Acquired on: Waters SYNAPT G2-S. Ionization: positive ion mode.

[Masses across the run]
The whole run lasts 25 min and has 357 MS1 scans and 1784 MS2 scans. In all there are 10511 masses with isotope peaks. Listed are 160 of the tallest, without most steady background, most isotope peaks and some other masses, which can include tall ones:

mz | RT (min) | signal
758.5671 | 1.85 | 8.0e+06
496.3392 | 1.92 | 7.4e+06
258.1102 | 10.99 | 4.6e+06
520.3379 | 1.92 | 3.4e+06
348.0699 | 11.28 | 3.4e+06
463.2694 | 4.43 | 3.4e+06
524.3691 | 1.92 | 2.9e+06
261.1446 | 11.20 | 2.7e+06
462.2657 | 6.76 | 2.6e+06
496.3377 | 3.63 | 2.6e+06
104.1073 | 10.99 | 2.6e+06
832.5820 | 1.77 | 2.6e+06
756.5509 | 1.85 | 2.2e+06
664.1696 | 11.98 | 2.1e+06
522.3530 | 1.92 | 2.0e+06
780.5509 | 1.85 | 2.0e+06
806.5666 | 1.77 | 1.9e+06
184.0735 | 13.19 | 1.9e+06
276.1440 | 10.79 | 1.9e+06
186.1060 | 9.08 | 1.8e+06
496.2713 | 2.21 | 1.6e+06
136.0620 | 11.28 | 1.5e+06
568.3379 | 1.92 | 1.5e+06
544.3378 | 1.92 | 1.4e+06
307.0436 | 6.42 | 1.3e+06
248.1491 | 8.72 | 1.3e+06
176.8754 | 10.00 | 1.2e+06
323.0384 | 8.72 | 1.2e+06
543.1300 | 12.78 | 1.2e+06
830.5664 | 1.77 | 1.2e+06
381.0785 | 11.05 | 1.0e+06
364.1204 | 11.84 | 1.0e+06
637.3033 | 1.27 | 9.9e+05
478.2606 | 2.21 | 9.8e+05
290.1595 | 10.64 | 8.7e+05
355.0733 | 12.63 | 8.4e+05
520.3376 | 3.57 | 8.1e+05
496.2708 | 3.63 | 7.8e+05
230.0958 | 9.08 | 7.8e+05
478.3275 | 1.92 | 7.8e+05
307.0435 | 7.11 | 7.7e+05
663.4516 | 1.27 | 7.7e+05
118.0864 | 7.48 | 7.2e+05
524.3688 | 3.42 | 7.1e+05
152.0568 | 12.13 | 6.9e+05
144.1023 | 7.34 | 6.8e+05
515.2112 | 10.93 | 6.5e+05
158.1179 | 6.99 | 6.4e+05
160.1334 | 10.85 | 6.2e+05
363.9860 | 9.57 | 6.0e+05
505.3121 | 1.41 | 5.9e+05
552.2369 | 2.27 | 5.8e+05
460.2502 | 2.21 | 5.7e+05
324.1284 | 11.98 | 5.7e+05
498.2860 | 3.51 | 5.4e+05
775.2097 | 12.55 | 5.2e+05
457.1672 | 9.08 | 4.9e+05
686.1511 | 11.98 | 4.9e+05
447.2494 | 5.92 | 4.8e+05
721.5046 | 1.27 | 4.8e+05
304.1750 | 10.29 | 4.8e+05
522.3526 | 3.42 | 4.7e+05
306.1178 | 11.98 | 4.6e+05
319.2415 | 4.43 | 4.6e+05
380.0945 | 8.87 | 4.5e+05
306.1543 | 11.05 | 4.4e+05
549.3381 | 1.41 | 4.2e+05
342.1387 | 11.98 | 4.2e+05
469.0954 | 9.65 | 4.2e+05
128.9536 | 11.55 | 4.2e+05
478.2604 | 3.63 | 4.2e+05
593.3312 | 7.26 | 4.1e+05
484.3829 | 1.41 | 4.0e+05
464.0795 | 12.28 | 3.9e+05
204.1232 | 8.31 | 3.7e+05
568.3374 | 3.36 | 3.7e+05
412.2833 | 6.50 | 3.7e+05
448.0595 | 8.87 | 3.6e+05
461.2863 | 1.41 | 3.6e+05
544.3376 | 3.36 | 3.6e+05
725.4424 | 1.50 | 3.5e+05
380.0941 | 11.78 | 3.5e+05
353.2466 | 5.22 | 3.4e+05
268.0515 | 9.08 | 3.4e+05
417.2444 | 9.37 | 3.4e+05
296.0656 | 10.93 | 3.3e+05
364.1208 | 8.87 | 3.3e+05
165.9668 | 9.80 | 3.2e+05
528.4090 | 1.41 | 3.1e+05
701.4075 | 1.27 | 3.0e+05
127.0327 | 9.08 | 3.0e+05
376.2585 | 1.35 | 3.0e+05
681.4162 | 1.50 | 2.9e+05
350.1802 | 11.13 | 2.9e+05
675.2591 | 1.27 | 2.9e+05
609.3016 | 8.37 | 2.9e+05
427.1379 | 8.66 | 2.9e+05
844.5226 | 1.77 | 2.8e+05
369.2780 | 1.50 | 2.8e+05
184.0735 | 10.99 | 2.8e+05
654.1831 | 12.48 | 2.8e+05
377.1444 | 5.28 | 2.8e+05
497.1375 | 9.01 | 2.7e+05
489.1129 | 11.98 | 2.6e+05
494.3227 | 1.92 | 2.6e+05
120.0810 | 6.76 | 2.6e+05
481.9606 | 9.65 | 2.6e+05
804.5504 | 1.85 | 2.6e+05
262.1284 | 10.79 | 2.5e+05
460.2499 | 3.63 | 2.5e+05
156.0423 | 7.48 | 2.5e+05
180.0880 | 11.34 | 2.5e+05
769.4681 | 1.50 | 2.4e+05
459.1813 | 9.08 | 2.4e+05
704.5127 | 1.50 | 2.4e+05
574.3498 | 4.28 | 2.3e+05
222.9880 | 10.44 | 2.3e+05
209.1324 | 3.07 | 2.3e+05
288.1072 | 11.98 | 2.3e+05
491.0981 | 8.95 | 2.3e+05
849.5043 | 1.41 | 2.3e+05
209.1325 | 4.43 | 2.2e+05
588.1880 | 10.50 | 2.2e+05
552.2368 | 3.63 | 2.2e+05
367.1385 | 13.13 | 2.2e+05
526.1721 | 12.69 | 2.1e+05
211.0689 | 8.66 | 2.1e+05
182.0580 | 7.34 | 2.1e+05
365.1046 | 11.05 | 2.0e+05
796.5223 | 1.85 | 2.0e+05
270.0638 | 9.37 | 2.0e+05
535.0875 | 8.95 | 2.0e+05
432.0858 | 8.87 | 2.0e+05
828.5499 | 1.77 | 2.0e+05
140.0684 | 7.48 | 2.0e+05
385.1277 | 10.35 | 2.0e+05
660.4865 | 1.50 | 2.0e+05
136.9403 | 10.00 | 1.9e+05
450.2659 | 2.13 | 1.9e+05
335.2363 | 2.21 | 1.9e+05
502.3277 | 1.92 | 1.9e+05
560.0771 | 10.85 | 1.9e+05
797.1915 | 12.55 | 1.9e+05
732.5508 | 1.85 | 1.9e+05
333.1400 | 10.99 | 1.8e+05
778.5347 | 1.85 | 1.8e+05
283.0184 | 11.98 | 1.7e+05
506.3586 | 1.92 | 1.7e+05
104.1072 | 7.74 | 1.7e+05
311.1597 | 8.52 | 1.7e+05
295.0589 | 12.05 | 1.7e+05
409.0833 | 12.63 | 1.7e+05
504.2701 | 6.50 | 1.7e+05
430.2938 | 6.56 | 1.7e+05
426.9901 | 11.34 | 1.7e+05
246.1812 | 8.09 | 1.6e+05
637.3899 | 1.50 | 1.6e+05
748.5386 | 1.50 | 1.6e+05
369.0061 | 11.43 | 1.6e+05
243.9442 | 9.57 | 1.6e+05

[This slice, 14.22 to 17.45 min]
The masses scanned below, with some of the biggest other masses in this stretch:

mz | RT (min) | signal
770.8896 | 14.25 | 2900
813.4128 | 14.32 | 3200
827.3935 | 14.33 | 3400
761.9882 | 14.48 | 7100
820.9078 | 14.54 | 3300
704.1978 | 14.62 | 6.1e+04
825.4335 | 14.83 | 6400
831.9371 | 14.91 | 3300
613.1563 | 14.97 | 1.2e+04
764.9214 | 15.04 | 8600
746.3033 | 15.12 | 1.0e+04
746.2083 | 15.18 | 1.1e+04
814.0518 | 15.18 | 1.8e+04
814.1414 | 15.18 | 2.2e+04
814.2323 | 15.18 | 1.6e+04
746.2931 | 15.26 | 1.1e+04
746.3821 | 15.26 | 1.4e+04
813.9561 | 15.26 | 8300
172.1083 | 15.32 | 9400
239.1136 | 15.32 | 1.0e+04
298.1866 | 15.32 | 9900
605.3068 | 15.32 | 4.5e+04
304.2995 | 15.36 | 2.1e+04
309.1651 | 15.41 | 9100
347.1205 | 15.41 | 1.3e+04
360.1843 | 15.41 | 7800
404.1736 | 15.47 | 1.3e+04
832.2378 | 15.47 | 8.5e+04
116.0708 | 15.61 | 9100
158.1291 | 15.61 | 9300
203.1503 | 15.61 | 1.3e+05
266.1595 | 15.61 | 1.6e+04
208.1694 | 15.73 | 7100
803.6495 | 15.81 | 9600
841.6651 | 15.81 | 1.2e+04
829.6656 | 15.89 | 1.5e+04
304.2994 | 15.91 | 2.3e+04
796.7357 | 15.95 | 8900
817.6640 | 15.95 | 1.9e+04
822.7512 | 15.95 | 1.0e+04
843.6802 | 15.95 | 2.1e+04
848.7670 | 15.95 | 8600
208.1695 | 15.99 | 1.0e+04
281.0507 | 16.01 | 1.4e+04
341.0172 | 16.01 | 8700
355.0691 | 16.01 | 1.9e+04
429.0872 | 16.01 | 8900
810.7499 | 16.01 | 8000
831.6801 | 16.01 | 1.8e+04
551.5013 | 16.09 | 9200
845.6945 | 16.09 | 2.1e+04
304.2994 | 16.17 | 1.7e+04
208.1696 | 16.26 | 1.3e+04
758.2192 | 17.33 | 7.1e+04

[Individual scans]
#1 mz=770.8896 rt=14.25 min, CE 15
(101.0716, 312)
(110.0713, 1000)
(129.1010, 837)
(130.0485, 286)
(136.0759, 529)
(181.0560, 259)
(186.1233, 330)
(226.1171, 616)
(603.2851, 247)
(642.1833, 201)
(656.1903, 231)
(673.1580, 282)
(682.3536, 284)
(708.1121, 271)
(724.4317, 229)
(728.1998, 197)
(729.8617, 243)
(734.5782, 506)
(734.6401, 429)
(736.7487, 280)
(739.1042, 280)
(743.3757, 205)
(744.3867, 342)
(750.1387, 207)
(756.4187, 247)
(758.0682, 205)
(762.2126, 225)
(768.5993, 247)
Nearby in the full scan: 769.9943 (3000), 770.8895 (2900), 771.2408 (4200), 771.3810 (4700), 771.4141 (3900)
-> Small ions: 136.0759 C8H10NO+, 110.0713 C5H8N3+, 101.0716 C4H9N2O+. Formula: undetermined. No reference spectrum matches. The spectrum may be mixed.

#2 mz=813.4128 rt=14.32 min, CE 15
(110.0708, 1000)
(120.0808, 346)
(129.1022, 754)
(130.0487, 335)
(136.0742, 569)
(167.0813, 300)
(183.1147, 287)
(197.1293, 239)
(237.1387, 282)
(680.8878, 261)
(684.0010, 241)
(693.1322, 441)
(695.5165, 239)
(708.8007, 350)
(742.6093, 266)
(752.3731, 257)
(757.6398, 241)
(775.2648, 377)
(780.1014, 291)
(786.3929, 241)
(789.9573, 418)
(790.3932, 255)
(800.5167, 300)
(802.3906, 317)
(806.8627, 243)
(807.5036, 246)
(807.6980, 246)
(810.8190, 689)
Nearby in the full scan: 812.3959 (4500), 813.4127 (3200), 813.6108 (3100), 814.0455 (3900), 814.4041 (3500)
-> Small ions: 120.0808 C8H10N+, 110.0708 C5H8N3+. Formula: undetermined. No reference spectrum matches. The spectrum may be mixed.

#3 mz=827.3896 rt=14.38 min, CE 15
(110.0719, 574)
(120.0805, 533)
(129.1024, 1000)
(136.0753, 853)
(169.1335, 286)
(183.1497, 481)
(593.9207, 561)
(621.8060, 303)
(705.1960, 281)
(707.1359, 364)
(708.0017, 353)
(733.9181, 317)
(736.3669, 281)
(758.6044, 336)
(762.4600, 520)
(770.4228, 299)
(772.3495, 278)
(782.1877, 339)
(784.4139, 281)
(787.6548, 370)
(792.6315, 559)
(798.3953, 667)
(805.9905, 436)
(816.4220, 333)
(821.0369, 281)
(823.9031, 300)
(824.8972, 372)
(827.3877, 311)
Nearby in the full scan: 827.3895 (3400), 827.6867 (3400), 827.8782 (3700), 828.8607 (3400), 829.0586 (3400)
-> Small ions: 129.1024 C6H13N2O+, 120.0805 C8H10N+. Formula: undetermined. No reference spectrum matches. The spectrum may be mixed.

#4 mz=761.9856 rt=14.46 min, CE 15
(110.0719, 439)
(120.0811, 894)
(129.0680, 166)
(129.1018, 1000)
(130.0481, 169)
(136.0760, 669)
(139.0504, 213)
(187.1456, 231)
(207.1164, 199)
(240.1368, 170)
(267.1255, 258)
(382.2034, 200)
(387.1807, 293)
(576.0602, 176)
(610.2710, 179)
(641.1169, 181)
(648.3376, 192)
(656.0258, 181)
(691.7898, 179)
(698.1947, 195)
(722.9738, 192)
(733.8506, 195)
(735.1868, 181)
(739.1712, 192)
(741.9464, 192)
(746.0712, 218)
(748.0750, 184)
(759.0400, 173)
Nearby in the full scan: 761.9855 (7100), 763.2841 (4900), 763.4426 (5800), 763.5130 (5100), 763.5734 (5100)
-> Small ions: 139.0504 C6H7N2O2+, 136.0760 C8H10NO+, 120.0811 C8H10N+. Formula: undetermined. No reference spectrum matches. The spectrum may be mixed.

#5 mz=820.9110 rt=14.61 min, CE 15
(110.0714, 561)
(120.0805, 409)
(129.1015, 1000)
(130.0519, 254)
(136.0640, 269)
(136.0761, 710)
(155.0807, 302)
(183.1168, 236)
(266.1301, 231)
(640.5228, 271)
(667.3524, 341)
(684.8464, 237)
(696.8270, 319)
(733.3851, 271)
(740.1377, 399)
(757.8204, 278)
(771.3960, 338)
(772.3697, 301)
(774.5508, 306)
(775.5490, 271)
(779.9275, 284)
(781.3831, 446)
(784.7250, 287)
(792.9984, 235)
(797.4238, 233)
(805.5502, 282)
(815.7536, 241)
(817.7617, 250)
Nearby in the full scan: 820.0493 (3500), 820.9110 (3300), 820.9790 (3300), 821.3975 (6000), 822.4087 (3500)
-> Small ions: 136.0761 C8H10NO+, 120.0805 C8H10N+. Formula: undetermined. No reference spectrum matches. The spectrum may be mixed.

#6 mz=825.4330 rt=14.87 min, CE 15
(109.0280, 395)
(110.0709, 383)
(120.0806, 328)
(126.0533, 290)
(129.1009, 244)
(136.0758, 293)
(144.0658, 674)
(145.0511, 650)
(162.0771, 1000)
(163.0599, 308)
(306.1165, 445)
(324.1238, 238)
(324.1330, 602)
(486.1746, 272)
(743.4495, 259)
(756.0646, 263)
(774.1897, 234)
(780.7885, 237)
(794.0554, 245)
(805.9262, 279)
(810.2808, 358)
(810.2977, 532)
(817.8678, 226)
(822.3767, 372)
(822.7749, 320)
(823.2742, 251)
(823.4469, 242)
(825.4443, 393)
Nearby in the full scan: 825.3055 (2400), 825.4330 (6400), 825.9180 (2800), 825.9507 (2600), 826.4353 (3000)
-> Small ions: 144.0658 C6H10NO3+, 120.0806 C8H10N+, 110.0709 C5H8N3+. Formula: undetermined. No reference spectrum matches. The spectrum may be mixed.

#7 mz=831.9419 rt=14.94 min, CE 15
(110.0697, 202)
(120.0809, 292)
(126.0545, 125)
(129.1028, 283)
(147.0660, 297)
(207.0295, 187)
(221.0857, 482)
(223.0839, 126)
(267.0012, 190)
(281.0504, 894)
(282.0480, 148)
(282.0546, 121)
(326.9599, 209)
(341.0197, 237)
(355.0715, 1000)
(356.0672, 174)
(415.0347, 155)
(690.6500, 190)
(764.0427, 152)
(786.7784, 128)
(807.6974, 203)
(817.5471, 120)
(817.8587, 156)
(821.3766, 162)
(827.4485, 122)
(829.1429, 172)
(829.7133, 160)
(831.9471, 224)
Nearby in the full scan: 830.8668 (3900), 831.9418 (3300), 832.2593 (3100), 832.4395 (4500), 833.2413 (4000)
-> Small ions: 129.1028 C6H13N2O+, 120.0809 C8H10N+. Formula: undetermined. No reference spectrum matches. The spectrum may be mixed.

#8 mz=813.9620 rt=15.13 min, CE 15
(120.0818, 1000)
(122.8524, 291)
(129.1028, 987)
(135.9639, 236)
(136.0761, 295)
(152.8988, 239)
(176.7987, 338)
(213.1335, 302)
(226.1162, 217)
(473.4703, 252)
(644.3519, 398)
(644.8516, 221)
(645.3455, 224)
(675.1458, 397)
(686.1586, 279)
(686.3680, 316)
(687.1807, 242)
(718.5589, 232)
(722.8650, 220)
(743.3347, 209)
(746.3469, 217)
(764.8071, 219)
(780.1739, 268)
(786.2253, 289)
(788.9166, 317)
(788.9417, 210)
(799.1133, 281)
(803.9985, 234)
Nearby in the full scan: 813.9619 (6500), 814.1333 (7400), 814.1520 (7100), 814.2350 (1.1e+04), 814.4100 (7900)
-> Small ions: 136.0761 C8H10NO+, 129.1028 C6H13N2O+. Formula: undetermined. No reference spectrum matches. The spectrum may be mixed.

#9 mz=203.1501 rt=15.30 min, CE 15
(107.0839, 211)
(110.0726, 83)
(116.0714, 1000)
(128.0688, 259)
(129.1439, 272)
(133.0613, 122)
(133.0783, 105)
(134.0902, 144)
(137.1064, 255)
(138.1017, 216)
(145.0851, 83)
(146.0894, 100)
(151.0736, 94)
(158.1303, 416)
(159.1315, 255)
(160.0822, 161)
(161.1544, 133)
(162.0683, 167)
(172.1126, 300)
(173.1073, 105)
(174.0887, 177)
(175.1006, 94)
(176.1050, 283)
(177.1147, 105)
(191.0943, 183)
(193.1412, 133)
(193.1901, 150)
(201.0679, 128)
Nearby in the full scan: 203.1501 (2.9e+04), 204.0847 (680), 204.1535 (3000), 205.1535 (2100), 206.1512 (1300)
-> Best ion formula, uncertain: C8H19N4O2+. The call may need more than this one scan. Some main peaks are unassigned, so the spectrum may be mixed.

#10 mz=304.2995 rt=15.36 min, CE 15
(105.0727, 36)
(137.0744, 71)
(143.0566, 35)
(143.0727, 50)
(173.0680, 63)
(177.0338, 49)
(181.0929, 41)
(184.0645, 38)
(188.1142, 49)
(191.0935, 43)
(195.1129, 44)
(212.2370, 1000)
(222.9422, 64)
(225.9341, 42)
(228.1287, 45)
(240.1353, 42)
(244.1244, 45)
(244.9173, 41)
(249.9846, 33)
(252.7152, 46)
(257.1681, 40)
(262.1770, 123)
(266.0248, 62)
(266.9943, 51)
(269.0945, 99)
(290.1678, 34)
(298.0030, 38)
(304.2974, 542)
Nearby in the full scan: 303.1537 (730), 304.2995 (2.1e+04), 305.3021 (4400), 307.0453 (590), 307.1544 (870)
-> Candidate ion formulas, none certain: C21H38N+, score 0.10. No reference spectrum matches.

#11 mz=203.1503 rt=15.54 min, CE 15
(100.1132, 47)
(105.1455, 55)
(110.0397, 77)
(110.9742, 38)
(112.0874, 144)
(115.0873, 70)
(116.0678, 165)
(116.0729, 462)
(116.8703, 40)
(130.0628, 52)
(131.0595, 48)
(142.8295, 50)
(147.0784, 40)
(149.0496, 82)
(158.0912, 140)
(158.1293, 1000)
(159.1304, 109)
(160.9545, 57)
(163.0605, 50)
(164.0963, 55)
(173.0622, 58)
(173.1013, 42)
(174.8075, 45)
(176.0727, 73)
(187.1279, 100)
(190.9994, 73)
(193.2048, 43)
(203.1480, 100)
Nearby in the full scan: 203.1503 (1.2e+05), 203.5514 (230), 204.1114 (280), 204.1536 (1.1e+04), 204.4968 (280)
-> Neutral losses: CH3NO to 158.1293, C3H9NO2 to 112.0874. Small ions: 115.0873 C5H11N2O+. Formula: undetermined. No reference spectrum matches.

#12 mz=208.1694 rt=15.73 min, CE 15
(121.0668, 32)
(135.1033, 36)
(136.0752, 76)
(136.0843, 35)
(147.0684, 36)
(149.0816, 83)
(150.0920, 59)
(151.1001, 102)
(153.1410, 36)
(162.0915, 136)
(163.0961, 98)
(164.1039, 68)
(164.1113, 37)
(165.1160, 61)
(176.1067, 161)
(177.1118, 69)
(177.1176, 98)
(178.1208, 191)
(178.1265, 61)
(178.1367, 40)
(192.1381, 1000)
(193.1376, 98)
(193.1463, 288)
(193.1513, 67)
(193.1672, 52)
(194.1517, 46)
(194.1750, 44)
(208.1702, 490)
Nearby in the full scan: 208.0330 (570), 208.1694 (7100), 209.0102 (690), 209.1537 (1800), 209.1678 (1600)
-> Best ion formula, uncertain: C13H22NO+.
Fragment ions: 208.1702 precursor | 193.1463 C12H19NO+• | 192.1381 C12H18NO+ (CH4 lost) | 151.1001 C9H13NO+• | 150.0920 C9H12NO+ (C4H10 lost) | 136.0752 C8H10NO+ (C5H12 lost)
Chance of each structure for C13H21NO [M+H]+: CC(C)(C)c1ccc(O)c(C(C)(C)C)n1 (in silico) 14% | not listed 86%

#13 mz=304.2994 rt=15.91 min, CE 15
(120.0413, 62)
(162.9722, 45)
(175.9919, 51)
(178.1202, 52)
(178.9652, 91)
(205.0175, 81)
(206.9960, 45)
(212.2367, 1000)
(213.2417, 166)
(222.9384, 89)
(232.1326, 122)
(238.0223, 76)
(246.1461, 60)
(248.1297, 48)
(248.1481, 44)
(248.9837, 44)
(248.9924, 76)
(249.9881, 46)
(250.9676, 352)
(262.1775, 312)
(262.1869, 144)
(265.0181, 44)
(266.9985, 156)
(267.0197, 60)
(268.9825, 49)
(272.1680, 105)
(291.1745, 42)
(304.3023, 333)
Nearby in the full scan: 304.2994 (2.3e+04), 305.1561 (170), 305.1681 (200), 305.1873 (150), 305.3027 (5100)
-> [M]+ of C21H38N; a weak lead is Benzododecinium, CCCCCCCCCCCC[N+](C)(C)Cc1ccccc1 or something close to it.

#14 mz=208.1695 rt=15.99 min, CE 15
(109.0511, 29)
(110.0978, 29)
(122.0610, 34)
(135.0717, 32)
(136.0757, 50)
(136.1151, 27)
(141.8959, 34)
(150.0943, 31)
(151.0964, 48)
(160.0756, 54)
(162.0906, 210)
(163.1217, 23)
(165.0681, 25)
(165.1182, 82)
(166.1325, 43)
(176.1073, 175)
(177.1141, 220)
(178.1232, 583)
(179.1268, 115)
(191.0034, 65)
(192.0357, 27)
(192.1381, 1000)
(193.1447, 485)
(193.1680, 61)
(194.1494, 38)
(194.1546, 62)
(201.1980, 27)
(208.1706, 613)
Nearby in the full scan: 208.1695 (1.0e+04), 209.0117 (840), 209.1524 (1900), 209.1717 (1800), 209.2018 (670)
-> Likely formula C13H21NO ([M+H]+, ion C13H22NO+). A better scan would help confirm this.
Fragment ions: 208.1706 precursor | 194.1546 C12H20NO+ (CH2 lost) | 192.1381 C12H18NO+ (CH4 lost) | 178.1232 C11H16NO+ (C2H6 lost) | 136.0757 C8H10NO+ (C5H12 lost)

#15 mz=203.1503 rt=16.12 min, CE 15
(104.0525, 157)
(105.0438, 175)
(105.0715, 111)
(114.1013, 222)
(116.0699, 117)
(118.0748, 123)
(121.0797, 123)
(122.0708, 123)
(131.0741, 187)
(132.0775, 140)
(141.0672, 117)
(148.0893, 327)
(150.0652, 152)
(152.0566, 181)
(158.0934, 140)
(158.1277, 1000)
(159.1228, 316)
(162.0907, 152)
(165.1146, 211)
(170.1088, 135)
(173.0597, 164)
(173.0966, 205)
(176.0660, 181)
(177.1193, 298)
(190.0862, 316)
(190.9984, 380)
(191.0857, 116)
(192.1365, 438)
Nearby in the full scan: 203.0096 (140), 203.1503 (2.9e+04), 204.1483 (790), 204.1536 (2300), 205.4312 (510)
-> Best ion formula, uncertain: C8H19N4O2+. The call may need more than this one scan. Some main peaks are unassigned, so the spectrum may be mixed.

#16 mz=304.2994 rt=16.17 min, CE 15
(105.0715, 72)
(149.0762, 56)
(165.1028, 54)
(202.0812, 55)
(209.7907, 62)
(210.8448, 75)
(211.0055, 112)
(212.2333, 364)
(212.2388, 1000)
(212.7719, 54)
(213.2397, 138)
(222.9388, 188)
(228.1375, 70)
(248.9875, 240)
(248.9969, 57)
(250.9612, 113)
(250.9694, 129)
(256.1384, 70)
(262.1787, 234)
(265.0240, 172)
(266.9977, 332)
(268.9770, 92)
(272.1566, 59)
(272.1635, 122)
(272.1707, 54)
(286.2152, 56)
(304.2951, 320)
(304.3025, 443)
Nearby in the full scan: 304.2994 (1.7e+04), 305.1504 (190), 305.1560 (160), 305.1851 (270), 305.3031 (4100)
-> Best ion formula, uncertain: C21H38N+. Some main peaks are unassigned, so the spectrum may be mixed.

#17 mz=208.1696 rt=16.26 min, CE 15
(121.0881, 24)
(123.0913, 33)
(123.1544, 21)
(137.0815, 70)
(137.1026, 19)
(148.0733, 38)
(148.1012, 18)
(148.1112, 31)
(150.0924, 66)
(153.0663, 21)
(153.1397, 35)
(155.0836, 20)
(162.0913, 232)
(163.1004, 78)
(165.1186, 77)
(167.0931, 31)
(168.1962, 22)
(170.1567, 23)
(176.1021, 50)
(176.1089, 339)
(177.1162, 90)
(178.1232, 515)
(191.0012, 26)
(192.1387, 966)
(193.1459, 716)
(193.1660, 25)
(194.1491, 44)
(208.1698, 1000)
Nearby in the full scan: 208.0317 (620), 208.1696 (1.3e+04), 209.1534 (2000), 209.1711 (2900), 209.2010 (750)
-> Candidate ion formulas, none certain: C13H22NO+, score 0.59. If right, neutral C13H21NO, [M+H]+. If C13H22NO+: fragment formulas: 192.1387 C12H18NO+, 178.1232 C11H16NO+, 150.0924 C9H12NO+. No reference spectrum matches.

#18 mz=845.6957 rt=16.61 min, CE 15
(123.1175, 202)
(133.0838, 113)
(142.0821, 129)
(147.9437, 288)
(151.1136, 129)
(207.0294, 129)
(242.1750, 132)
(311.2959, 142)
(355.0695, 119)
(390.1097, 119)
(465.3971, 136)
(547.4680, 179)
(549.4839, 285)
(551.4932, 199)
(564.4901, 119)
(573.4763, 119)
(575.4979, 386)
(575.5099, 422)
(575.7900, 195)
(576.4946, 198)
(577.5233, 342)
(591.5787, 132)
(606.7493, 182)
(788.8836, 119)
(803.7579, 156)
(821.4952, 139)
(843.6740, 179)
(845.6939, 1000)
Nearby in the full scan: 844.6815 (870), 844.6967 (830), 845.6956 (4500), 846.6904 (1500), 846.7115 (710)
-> Small ions: 123.1175 C9H15+. Formula: undetermined. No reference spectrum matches.

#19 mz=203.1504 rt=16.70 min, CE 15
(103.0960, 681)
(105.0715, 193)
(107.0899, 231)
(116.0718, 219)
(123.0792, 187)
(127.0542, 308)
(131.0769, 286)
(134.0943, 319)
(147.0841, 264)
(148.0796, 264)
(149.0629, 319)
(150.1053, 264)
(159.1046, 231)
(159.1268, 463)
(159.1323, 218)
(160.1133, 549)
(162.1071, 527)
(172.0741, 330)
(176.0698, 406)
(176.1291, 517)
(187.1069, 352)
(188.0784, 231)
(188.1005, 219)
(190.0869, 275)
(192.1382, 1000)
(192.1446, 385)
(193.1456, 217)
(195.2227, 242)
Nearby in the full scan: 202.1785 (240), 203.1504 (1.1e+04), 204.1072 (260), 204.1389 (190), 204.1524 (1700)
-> Formula: undetermined. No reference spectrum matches.

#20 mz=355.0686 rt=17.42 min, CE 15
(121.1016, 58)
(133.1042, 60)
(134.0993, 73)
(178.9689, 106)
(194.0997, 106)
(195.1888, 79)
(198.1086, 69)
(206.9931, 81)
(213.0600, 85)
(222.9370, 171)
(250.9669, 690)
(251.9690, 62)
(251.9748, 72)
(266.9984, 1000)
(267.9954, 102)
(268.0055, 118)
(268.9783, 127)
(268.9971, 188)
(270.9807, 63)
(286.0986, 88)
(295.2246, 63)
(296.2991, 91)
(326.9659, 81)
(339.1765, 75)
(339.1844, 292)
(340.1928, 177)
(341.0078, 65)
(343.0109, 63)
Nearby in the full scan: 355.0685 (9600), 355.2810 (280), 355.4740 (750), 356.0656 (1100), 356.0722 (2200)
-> Small ions: 121.1016 C9H13+. Formula: undetermined. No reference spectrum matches.

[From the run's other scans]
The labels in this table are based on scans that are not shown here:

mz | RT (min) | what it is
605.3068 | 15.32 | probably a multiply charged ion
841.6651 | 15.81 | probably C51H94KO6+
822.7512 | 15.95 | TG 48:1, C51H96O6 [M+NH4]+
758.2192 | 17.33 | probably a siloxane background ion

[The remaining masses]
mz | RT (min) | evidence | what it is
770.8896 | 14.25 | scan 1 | unassigned
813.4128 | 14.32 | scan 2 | unassigned
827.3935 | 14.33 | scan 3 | unassigned
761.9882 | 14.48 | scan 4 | unassigned
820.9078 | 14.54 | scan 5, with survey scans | probably an isotope peak of 820.5825
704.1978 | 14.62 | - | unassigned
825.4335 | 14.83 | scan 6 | unassigned
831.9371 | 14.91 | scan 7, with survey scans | probably an isotope peak of 831.4406
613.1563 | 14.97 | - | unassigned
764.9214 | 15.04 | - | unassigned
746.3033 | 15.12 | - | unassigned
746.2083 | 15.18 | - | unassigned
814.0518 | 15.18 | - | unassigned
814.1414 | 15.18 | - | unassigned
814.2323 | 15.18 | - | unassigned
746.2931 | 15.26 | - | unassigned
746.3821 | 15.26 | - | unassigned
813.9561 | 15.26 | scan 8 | unassigned
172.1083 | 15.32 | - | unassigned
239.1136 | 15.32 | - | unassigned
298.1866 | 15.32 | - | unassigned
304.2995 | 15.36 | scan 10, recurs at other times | unassigned (perhaps background, or a peak's tail)
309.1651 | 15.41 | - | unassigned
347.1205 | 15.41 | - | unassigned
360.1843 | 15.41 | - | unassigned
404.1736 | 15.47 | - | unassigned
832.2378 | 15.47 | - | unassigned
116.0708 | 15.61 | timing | probably an in-source fragment of the molecule that gives 203.1503 (tentatively C8H19N4O2+)
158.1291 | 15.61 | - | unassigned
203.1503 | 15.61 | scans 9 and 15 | tentatively C8H19N4O2+ (the spectrum may be mixed)
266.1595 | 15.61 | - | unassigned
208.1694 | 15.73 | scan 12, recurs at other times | tentatively C13H22NO+ (perhaps background, or a peak's tail)
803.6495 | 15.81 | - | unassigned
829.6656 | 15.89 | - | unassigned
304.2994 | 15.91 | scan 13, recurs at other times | tentatively Benzododecinium or an isomer, C21H38N [M]+, usually a lab contaminant (perhaps background, or a peak's tail)
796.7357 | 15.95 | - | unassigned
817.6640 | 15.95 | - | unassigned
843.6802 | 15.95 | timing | probably [M+K]+ of the molecule that gives 822.7512 (TG 48:1)
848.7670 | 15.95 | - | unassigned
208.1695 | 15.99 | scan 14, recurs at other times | probably C13H21NO [M+H]+ (perhaps background, or a peak's tail)
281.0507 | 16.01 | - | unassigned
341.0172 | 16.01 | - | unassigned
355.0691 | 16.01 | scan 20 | unassigned
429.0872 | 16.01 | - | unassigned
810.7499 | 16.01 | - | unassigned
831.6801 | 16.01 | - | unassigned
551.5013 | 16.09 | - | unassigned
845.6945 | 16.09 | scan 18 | unassigned
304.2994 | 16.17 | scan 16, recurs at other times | tentatively C21H38N+ (the spectrum may be mixed) (perhaps background, or a peak's tail)
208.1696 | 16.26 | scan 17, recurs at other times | unassigned (perhaps background, or a peak's tail)

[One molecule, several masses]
- At 15.95 min, 2 masses probably come from one molecule, TG 48:1 (C51H96O6): 822.7512 [M+NH4]+ and 843.6802 [M+K]+.